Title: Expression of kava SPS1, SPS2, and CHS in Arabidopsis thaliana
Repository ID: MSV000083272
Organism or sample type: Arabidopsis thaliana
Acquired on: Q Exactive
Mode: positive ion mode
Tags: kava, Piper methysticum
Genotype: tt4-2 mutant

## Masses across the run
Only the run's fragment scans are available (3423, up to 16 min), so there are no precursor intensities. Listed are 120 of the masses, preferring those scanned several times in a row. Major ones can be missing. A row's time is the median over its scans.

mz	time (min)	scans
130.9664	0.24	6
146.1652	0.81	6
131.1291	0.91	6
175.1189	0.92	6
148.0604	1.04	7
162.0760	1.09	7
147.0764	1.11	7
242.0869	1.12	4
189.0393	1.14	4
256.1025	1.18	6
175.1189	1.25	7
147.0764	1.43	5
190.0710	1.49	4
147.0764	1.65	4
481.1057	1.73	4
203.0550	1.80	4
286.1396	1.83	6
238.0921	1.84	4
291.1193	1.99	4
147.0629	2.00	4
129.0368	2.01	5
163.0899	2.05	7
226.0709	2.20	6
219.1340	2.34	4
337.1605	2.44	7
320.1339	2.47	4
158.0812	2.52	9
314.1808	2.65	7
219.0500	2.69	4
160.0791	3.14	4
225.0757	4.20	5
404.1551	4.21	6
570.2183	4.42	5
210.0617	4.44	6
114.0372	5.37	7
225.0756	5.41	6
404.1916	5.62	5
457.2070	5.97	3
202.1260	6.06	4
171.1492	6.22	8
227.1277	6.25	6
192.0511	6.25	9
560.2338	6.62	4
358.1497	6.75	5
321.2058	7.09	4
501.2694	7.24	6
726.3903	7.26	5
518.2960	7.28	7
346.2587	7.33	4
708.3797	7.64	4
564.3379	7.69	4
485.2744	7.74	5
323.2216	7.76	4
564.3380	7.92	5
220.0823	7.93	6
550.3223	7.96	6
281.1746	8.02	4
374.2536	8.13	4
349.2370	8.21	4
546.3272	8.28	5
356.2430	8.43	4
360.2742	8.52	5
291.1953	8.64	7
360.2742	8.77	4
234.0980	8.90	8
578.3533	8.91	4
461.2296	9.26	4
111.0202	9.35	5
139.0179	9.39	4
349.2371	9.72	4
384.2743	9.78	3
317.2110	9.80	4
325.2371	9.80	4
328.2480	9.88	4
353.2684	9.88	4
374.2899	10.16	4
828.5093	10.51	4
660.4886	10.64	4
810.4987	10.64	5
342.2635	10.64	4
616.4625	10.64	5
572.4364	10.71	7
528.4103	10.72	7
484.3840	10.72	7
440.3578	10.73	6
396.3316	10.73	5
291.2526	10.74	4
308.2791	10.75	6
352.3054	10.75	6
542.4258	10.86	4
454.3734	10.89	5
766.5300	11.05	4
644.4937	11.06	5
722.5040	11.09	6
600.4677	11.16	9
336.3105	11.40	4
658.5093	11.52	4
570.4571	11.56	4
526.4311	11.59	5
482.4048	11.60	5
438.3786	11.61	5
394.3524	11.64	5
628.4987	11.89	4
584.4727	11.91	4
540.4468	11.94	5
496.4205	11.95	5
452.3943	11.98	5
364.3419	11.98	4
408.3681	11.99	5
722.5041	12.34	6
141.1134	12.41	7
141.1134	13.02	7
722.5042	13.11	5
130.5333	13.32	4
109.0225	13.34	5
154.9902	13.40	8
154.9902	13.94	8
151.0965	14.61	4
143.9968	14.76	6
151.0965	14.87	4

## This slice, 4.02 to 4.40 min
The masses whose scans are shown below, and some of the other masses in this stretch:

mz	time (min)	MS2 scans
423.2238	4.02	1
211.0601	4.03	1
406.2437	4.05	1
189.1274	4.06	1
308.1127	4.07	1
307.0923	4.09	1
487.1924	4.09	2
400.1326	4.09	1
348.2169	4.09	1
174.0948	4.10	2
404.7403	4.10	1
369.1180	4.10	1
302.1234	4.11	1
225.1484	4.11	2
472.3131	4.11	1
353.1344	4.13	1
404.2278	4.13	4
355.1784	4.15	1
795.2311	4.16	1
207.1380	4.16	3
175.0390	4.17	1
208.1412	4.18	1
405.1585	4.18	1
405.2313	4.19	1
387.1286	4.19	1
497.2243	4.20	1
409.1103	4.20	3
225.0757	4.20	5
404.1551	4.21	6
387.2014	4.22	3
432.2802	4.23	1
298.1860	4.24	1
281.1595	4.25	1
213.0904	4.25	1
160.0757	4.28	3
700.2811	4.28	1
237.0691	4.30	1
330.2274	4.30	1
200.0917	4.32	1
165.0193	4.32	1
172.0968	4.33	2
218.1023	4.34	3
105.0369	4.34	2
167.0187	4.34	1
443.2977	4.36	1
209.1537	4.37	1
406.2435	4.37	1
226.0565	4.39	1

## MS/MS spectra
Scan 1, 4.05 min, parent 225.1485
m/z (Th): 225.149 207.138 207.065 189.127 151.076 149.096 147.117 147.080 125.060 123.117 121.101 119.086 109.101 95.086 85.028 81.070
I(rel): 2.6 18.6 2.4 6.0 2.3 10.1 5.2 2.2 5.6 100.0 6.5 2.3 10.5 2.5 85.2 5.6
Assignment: Composition C13H21O3+; not identified further. Estimated probability 1.00.
Peaks:
225.149 C13H21O3+ precursor
207.138 C13H19O2+ loss of H2O
189.127 C13H17O+ loss of 2 H2O
149.096 C10H13O+ loss of C3H8O2
147.117 C11H15+ loss of C2H6O3
125.060 C7H9O2+
123.117 C9H15+
121.101 C9H13+
109.101 C8H13+
85.028 C4H5O2+
81.070 C6H9+

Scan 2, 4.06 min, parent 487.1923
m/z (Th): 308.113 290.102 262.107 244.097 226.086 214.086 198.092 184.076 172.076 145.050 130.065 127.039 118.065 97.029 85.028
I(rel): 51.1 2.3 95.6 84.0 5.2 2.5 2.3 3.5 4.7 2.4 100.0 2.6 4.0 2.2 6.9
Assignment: Composition C21H31N2O11+; not identified further. Estimated probability 1.00.
Peaks:
308.113 C15H18NO6+
262.107 C14H16NO4+
244.097 C14H14NO3+
226.086 C14H12NO2+
172.076 C11H10NO+
130.065 C9H8N+
85.028 C4H5O2+

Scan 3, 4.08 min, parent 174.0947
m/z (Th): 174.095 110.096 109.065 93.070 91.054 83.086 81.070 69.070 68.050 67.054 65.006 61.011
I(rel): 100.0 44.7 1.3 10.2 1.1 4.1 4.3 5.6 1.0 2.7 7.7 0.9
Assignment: Composition C8H16NOS+; not identified further. Estimated probability 1.00.
Peaks:
174.095 C8H16NOS+ precursor
110.096 C7H12N+ loss of CH4OS
93.070 C7H9+
83.086 C6H11+ loss of C2H5NOS
81.070 C6H9+ loss of C2H7NOS
69.070 C5H9+
67.054 C5H7+
65.006 CH5OS+

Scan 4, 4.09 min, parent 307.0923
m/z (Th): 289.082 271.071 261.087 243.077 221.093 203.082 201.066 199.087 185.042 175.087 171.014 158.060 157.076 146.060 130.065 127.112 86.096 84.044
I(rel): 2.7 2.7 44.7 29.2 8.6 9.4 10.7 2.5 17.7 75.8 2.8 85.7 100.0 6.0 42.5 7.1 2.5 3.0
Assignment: Ion C14H15N2O6+, likely [M+H]+ of C14H14N2O6; structure open. Estimated probability 0.98.
Peaks:
261.087 C13H13N2O4+ loss of CH2O2
243.077 C13H11N2O3+ loss of CH2O2 + H2O
221.093 C11H13N2O3+ loss of C3H2O3
203.082 C11H11N2O2+
201.066 C11H9N2O2+
175.087 C10H11N2O+
158.060 C10H8NO+
157.076 C10H9N2+
146.060 C9H8NO+
130.065 C9H8N+

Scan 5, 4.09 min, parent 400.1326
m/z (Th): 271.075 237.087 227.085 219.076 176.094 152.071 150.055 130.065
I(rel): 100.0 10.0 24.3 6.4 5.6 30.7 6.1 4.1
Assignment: C20H22N3O4S+ fits the precursor's mass; [M+H]+ of C20H21N3O4S. Structure not assigned.
Peaks:
237.087 C11H13N2O4+
219.076 C11H11N2O3+
152.071 C8H10NO2+
150.055 C8H8NO2+
130.065 C9H8N+

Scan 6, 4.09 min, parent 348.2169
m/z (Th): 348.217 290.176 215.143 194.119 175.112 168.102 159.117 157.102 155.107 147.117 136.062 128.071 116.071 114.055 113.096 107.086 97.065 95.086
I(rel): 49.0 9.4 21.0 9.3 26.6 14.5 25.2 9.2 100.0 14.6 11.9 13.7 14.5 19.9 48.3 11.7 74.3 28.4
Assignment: Composition C20H30NO4+; not identified further. Estimated probability 1.00.
Peaks:
348.217 C20H30NO4+ precursor
215.143 C15H19O+
194.119 C11H16NO2+
175.112 C12H15O+
168.102 C9H14NO2+
159.117 C12H15+
157.102 C12H13+
155.107 C9H15O2+
147.117 C11H15+
128.071 C6H10NO2+
116.071 C5H10NO2+
114.055 C5H8NO2+
113.096 C7H13O+
107.086 C8H11+
97.065 C6H9O+
95.086 C7H11+

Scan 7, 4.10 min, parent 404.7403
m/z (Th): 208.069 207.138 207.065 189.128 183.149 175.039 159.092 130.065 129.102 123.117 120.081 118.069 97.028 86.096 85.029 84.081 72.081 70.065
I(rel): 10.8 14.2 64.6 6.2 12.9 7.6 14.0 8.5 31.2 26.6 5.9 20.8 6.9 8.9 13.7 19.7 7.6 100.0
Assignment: By mass alone: 159.092 C10H11N2+, 130.065 C9H8N+, 129.102 C6H13N2O+, 123.117 C9H15+, 120.081 C8H10N+, 97.028 C5H5O2+, 86.096 C5H12N+, 85.029 C4H5O2+, 84.081 C5H10N+, 72.081 C4H10N+, 70.065 C4H8N+. Often a marker: 84.081 (lysine or pipecolate immonium), 70.065 (proline immonium); isomers are possible.

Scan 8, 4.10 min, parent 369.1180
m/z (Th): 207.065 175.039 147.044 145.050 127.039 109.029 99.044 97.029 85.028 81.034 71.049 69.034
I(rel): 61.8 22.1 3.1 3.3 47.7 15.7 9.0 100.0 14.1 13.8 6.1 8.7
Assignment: Composition C17H21O9+; not identified further. Estimated probability 1.00. Class: Cinnamic acids and derivatives.
Peaks:
207.065 C11H11O4+
175.039 C10H7O3+
127.039 C6H7O3+
109.029 C6H5O2+
99.044 C5H7O2+
97.029 C5H5O2+
85.028 C4H5O2+
81.034 C5H5O+
71.049 C4H7O+
69.034 C4H5O+

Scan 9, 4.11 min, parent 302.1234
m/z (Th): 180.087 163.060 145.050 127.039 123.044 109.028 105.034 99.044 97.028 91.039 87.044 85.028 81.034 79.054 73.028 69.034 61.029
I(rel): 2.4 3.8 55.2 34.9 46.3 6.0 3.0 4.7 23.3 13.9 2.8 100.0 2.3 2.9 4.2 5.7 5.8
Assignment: Likely Benzoyl-beta-D-glucoside, O=C(OC1OC(CO)C(O)C(O)C1O)c1ccccc1 or a close isomer (C13H16O7, [M+NH4]+). Estimated probability 0.71. Class: Organooxygen compounds.
Peaks:
145.050 C6H9O4+
127.039 C6H7O3+
123.044 C7H7O2+
109.028 C6H5O2+
99.044 C5H7O2+
97.028 C5H5O2+
91.039 C3H7O3+
85.028 C4H5O2+
73.028 C3H5O2+
69.034 C4H5O+
61.029 C2H5O2+

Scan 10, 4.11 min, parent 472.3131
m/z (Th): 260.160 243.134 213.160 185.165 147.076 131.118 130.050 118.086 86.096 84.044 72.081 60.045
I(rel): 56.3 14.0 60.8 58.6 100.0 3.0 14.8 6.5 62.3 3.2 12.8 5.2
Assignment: Ion C22H42N5O6+, likely [M+H]+ of C22H41N5O6; structure open. Estimated probability 0.99. Class: Polypeptides.
Peaks:
260.160 C11H22N3O4+
243.134 C11H19N2O4+
213.160 C11H21N2O2+
185.165 C10H21N2O+
147.076 C5H11N2O3+
130.050 C5H8NO3+
118.086 C5H12NO2+
86.096 C5H12N+
72.081 C4H10N+
60.045 C2H6NO+

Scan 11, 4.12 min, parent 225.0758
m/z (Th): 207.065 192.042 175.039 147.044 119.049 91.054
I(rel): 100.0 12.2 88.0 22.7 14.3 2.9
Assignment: Neutral formula C11H12O5 ([M+H]+); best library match Sinapic acid, SMILES COc1cc(C=CC(=O)O)cc(OC)c1O. (Phenylpropanoids and polyketides / Cinnamic acids and derivatives).
Peaks:
207.065 C11H11O4+ loss of H2O
192.042 C10H8O4+•
175.039 C10H7O3+
147.044 C9H7O2+ coumaroyl acylium
119.049 C8H7O+
91.054 C7H7+ benzyl/tropylium

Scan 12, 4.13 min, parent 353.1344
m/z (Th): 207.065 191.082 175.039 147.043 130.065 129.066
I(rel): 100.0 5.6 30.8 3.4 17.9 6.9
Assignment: Ion C16H21N2O7+, likely [M+H]+ of C16H20N2O7; structure open. Estimated probability 0.98. Class: Carboxylic acids and derivatives.
Structure candidates for C16H20N2O7 [M+H]+, most likely first:
COc1cc(C=CC(=O)NC(CCC(N)=O)C(=O)O)cc(OC)c1O (in silico), p=0.22
other, p=0.78
Peaks:
207.065 C11H11O4+
191.082 C10H11N2O2+
175.039 C10H7O3+
130.065 C9H8N+
129.066 C5H9N2O2+

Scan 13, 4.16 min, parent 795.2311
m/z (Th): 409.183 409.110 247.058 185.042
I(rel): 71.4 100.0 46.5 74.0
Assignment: Best ion formula, uncertain: C34H44NaO20+. Estimated probability 0.56.
Peaks:
409.183 C19H30NaO8+
409.110 C17H22NaO10+
247.058 C11H12NaO5+
185.042 C6H10NaO5+

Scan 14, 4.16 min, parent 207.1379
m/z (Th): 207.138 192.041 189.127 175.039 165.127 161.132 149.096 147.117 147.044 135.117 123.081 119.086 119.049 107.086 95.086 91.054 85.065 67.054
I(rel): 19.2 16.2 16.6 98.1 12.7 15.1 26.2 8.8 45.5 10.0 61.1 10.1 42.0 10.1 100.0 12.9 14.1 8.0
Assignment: Composition C13H19O2+; not identified further. Estimated probability 0.92.
Peaks:
207.138 C13H19O2+ precursor
189.127 C13H17O+ loss of H2O
165.127 C11H17O+ loss of C2H2O
161.132 C12H17+ loss of CH2O2
149.096 C10H13O+ loss of C3H6O
147.117 C11H15+ loss of C2H4O2
135.117 C10H15+ loss of C3H4O2
123.081 C8H11O+ loss of C5H8O
119.086 C9H11+ loss of C4H8O2
119.049 C8H7O+ loss of C5H12O
107.086 C8H11+
95.086 C7H11+
91.054 C7H7+
85.065 C5H9O+
67.054 C5H7+

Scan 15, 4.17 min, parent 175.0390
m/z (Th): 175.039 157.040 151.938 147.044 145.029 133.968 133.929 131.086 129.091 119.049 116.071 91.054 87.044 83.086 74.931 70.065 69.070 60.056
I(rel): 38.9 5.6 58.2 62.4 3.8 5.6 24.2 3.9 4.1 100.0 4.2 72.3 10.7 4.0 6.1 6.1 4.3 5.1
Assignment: Composition C10H7O3+; not identified further. Possibly formed in the source. Estimated probability 0.97.
Peaks:
175.039 C10H7O3+ precursor
147.044 C9H7O2+ loss of CO
119.049 C8H7O+ loss of C2O2
91.054 C7H7+ loss of C3O3

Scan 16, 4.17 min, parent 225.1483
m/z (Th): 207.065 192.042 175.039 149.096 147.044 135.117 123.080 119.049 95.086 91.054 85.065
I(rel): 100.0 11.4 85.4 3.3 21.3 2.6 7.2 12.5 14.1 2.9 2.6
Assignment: Composition C13H21O3+; not identified further. A better scan would help confirm this. Some main peaks are unassigned, so the spectrum may be mixed.

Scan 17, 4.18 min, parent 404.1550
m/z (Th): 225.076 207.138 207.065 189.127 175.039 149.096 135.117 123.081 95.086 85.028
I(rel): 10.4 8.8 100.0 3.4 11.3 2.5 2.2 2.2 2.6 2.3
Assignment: Ion C17H26NO10+, likely [M+NH4]+ of C17H22O10; structure open. Estimated probability 0.97. Class: Organooxygen compounds.
Structure candidates for C17H22O10 [M+NH4]+, most likely first:
Sinapic acid O-glucoside, COc1cc(C=CC(=O)O)cc(OC)c1OC1OC(CO)C(O)C(O)C1O, p=0.44
Sinapoylhexoside, COc1cc(C=CC(=O)OC2OC(CO)C(O)C(O)C2O)cc(OC)c1O, p=0.40
other, p=0.16
Peaks:
225.076 C11H13O5+
207.138 C13H19O2+
207.065 C11H11O4+
175.039 C10H7O3+

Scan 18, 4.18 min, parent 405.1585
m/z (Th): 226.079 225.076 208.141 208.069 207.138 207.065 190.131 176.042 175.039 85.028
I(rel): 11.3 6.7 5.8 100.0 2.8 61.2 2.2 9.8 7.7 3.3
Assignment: Composition C17H26NO10+; not identified further. What was isolated is the M+1 isotope of that ion.

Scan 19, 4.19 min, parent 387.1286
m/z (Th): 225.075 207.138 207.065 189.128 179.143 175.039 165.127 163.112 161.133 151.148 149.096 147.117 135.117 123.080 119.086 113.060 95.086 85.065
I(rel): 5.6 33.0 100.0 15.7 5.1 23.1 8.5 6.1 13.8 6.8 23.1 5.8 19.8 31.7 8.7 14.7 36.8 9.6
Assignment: Tentatively Sinapoylhexoside, COc1cc(C=CC(=O)OC2OC(CO)C(O)C(O)C2O)cc(OC)c1O or a related isomer (C17H22O10, [M+H]+). Estimated probability 0.57.
Peaks:
225.075 C11H13O5+
207.138 C13H19O2+
207.065 C11H11O4+
189.128 C13H17O+
179.143 C12H19O+
175.039 C10H7O3+
165.127 C11H17O+
163.112 C11H15O+
161.133 C12H17+
151.148 C11H19+
149.096 C10H13O+
147.117 C11H15+
135.117 C10H15+
123.080 C8H11O+
119.086 C9H11+
113.060 C6H9O2+
95.086 C7H11+
85.065 C5H9O+

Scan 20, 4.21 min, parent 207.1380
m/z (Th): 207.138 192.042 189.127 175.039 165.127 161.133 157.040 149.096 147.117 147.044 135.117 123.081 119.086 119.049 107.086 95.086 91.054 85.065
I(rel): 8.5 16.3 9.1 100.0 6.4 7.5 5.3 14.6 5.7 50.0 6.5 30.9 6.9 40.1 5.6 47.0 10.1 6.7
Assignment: Composition C13H19O2+; not identified further.

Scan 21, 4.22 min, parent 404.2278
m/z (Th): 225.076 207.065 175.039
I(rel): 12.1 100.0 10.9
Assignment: Ion C19H34NO8+, likely [M+NH4]+ of C19H30O8; structure open. A better scan would help confirm this. Estimated probability 0.87.
Peaks:
207.065 C11H11O4+
175.039 C10H7O3+

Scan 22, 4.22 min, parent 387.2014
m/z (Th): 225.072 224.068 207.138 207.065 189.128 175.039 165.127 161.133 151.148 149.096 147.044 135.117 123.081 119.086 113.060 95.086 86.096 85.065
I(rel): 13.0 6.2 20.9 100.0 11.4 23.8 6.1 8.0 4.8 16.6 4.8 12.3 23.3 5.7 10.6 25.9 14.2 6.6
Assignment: Losses from the precursor: C6H12O6 to 207.138. By mass alone: 165.127 C11H17O+, 161.133 C12H17+, 149.096 C10H13O+, 135.117 C10H15+, 123.081 C8H11O+, 119.086 C9H11+, 113.060 C6H9O2+, 95.086 C7H11+, 86.096 C5H12N+, 85.065 C5H9O+.

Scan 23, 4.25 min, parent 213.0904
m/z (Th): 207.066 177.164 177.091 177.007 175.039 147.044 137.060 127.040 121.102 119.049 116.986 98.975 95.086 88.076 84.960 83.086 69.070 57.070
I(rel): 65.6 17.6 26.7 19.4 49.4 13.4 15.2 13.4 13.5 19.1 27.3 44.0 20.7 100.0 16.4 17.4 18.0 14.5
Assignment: By mass alone: 95.086 C7H11+, 88.076 C4H10NO+, 83.086 C6H11+, 69.070 C5H9+, 57.070 C4H9+.

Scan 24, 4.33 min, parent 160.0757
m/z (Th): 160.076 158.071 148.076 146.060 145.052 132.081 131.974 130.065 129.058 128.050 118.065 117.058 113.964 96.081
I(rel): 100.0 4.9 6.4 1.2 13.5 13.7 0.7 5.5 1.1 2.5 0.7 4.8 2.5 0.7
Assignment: Composition C10H10NO+; not identified further. Estimated probability 0.98. Class: Indoles and derivatives. A better scan would help confirm this.
Peaks:
146.060 C9H8NO+ loss of CH2
145.052 C9H7NO+•
132.081 C9H10N+ loss of CO
130.065 C9H8N+ loss of CH2O
128.050 C9H6N+ loss of CH4O
118.065 C8H8N+ loss of C2H2O
117.058 C8H7N+•

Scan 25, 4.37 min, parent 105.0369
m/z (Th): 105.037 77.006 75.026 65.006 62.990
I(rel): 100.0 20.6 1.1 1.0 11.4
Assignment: Ion C4H9OS+, likely [M+H]+ of C4H8OS; structure open. Estimated probability 0.89.
Structure candidates for C4H8OS [M+H]+, most likely first:
tetrahydrothiophene 1-oxide, O=S1CCCC1, p=0.38
other, p=0.62
Peaks:
105.037 C4H9OS+ precursor
77.006 C2H5OS+ loss of C2H4
75.026 C3H7S+ loss of CH2O
65.006 CH5OS+ loss of C3H4
62.990 CH3OS+ loss of C3H6

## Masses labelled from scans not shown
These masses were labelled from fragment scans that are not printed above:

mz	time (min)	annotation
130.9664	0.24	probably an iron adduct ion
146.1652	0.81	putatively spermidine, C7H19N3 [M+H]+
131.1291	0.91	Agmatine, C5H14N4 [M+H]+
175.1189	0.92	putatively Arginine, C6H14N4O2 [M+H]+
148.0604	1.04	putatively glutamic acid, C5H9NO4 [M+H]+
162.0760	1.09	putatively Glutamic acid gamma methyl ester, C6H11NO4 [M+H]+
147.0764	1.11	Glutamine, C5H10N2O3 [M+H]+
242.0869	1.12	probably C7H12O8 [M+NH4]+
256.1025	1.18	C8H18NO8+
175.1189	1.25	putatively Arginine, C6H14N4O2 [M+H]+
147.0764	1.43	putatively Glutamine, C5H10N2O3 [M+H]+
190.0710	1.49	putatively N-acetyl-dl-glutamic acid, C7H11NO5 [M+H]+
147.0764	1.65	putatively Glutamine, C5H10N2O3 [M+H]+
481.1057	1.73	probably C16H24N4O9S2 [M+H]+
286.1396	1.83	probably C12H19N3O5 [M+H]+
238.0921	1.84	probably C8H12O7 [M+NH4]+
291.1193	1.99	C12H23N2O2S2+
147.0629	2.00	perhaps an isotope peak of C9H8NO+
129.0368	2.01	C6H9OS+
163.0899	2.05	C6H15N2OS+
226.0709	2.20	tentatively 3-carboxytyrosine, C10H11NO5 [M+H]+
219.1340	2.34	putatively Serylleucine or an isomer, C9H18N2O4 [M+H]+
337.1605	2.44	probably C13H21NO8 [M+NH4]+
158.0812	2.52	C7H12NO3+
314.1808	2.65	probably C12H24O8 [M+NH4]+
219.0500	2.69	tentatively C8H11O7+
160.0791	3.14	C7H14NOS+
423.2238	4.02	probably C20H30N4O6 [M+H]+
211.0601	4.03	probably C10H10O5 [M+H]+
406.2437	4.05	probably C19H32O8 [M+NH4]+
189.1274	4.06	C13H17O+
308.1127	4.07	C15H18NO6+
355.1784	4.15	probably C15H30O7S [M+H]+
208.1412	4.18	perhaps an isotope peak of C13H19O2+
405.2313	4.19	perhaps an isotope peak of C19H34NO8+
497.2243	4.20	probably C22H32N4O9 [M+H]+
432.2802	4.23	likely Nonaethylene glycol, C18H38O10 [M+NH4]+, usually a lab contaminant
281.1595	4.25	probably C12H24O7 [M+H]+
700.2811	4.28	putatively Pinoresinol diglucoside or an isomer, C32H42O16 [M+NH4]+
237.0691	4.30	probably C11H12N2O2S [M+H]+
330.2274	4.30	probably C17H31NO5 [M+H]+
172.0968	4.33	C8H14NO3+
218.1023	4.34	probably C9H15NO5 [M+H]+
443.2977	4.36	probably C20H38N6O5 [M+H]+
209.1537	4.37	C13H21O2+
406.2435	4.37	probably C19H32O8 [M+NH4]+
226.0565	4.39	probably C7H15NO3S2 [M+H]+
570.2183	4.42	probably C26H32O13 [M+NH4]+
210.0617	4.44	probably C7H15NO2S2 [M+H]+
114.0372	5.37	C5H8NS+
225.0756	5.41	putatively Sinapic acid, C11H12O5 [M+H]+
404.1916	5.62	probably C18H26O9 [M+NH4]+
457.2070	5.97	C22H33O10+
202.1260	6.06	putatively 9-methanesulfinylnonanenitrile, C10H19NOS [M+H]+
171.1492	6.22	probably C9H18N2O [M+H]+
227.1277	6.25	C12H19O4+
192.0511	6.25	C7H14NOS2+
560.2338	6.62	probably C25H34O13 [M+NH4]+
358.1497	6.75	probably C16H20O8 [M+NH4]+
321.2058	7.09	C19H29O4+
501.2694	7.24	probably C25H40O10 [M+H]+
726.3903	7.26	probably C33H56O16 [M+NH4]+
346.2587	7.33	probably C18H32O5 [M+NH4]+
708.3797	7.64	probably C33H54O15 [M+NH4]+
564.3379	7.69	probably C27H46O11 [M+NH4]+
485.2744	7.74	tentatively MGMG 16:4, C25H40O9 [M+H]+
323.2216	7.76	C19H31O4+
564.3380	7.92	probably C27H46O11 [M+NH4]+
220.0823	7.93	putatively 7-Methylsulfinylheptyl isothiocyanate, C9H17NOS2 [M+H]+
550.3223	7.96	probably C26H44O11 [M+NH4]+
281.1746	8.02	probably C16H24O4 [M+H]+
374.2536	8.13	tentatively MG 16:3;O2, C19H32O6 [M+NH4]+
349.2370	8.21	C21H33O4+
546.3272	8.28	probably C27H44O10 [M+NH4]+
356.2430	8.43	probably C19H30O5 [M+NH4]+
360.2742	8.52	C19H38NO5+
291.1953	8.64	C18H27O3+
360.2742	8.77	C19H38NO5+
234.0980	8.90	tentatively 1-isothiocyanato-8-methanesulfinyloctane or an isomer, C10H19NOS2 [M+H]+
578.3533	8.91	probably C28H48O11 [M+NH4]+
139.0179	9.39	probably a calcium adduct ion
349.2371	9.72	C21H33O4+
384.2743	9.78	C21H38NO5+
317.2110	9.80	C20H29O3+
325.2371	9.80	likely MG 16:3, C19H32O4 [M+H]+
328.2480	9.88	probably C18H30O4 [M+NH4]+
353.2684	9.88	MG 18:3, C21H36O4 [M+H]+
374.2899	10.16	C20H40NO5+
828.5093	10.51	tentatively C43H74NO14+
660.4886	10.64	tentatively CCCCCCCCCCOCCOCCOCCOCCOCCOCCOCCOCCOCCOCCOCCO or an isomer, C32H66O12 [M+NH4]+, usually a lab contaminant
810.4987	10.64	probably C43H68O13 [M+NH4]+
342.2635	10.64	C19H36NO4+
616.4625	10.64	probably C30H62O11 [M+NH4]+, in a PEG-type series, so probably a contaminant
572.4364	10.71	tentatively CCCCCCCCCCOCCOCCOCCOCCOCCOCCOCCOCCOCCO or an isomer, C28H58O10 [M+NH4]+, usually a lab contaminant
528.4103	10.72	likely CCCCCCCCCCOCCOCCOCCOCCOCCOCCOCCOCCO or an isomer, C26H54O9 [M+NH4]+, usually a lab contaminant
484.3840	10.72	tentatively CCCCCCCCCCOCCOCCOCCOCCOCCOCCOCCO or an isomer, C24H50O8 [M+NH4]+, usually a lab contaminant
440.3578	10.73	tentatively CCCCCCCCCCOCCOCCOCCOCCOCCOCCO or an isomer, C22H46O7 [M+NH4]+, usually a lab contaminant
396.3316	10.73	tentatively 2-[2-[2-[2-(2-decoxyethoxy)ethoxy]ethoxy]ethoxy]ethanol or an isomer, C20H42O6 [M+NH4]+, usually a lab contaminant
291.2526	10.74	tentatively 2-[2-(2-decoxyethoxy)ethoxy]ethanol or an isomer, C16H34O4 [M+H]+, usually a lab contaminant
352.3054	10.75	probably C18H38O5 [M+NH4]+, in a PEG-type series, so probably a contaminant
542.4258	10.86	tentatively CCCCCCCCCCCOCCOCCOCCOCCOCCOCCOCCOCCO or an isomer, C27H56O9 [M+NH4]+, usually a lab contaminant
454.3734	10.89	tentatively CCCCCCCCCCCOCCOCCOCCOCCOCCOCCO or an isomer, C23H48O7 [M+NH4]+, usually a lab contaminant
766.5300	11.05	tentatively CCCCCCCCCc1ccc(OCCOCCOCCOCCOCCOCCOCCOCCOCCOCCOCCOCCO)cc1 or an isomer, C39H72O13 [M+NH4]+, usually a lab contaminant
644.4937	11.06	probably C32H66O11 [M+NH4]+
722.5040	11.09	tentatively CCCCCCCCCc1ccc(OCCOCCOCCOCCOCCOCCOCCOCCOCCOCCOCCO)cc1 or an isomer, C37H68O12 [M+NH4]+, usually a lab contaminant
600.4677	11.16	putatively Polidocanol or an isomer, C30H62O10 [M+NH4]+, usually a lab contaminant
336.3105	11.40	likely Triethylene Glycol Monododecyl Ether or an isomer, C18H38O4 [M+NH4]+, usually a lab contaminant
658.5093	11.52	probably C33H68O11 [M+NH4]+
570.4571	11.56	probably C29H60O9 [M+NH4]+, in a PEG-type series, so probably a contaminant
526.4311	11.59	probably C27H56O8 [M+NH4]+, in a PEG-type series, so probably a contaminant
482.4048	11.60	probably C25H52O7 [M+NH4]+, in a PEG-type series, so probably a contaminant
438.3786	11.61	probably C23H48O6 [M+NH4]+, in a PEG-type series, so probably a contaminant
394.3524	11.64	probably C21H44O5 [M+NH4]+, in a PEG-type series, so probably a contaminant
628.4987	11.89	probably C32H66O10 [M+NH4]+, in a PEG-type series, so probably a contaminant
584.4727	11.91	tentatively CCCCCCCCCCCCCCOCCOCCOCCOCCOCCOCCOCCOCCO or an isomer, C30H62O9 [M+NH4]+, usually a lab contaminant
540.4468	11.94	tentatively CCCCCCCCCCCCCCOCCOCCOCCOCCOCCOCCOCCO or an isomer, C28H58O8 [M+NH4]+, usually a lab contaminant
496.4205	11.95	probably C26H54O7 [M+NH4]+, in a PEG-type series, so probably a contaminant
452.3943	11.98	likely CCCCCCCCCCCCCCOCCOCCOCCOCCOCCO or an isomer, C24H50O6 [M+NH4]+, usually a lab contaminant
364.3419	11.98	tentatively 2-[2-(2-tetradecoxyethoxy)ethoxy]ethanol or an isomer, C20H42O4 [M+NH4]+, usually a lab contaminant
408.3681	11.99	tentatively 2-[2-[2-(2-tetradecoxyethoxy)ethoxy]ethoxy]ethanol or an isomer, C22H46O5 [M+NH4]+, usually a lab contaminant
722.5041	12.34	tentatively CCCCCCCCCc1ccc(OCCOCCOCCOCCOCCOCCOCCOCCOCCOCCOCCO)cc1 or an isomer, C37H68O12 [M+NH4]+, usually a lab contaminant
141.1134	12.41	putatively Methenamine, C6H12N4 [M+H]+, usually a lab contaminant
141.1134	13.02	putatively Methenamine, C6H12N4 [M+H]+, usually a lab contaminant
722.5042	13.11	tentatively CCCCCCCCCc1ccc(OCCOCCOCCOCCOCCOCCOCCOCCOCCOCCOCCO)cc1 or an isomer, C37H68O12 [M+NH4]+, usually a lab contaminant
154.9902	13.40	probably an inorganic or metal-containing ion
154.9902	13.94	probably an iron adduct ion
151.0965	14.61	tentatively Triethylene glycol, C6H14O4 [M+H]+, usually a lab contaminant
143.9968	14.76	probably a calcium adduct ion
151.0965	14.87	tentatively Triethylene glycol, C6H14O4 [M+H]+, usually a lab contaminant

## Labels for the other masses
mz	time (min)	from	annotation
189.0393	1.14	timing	probably [M+H-2H2O]+ of the molecule that gives 242.0869 (C7H12O8)
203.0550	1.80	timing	probably [M+H-H2O]+ of the molecule that gives 238.0921 (C8H12O7)
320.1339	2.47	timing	probably [M+H]+ of the molecule that gives 337.1605 (C13H21NO8)
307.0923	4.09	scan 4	probably C14H14N2O6 [M+H]+
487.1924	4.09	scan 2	C21H31N2O11+
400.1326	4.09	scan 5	probably C20H21N3O4S [M+H]+
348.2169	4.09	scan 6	C20H30NO4+
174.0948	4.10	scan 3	C8H16NOS+
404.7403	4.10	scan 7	unknown
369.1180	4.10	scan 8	C17H21O9+
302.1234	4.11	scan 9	likely Benzoyl-beta-D-glucoside or an isomer, C13H16O7 [M+NH4]+
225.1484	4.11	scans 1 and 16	C13H21O3+
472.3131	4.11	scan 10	probably C22H41N5O6 [M+H]+
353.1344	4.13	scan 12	probably C16H20N2O7 [M+H]+
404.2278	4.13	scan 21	probably C19H30O8 [M+NH4]+
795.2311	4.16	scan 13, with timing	probably [2M+Na]+ of the molecule that gives 387.1286 (tentatively Sinapoylhexoside or an isomer)
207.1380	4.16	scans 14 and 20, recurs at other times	C13H19O2+ (perhaps background, or a peak's tail)
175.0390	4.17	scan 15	probably C10H7O3+
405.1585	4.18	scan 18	perhaps an isotope peak of C17H26NO10+
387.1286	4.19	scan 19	tentatively Sinapoylhexoside or an isomer, C17H22O10 [M+H]+
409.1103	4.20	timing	probably [M+Na]+ of the molecule that gives 387.1286 (tentatively Sinapoylhexoside or an isomer)
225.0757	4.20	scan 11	putatively Sinapic acid, C11H12O5 [M+H]+
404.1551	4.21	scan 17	probably C17H22O10 [M+NH4]+
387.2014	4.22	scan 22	unknown
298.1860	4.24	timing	probably [M+NH4]+ of the molecule that gives 281.1595 (C12H24O7)
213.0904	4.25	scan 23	unknown
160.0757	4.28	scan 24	probably C10H10NO+
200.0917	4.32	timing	probably [M+H-H2O]+ of the molecule that gives 218.1023 (C9H15NO5)
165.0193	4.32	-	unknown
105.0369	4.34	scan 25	probably C4H8OS [M+H]+
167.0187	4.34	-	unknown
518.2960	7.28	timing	probably [M+NH4]+ of the molecule that gives 501.2694 (C25H40O10)
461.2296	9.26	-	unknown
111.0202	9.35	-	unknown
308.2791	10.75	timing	probably [M+NH4]+ of the molecule that gives 291.2526 (tentatively 2-[2-(2-decoxyethoxy)ethoxy]ethanol or an isomer), usually a lab contaminant
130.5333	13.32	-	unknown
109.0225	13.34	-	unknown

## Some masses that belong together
- At 1.12 min, 2 masses probably come from one molecule, C7H12O8: 242.0869 [M+NH4]+ and 189.0393 [M+H-2H2O]+.
- At 1.84 min, 2 masses probably come from one molecule, C8H12O7: 238.0921 [M+NH4]+ and 203.0550 [M+H-H2O]+.
- At 2.44 min, 2 masses probably come from one molecule, C13H21NO8: 337.1605 [M+NH4]+ and 320.1339 [M+H]+.
- At 4.19 min, 3 masses probably come from one molecule, tentatively Sinapoylhexoside or an isomer (C17H22O10): 387.1286 [M+H]+, 409.1103 [M+Na]+ and 795.2311 [2M+Na]+.
- At 4.25 min, 2 masses probably come from one molecule, C12H24O7: 281.1595 [M+H]+ and 298.1860 [M+NH4]+.
- At 4.34 min, 2 masses probably come from one molecule, C9H15NO5: 218.1023 [M+H]+ and 200.0917 [M+H-H2O]+.
- At 7.24 min, 2 masses probably come from one molecule, C25H40O10: 501.2694 [M+H]+ and 518.2960 [M+NH4]+.
- At 10.74 min, 2 masses probably come from one molecule, tentatively 2-[2-(2-decoxyethoxy)ethoxy]ethanol or an isomer (C16H34O4), usually a lab contaminant: 291.2526 [M+H]+ and 308.2791 [M+NH4]+.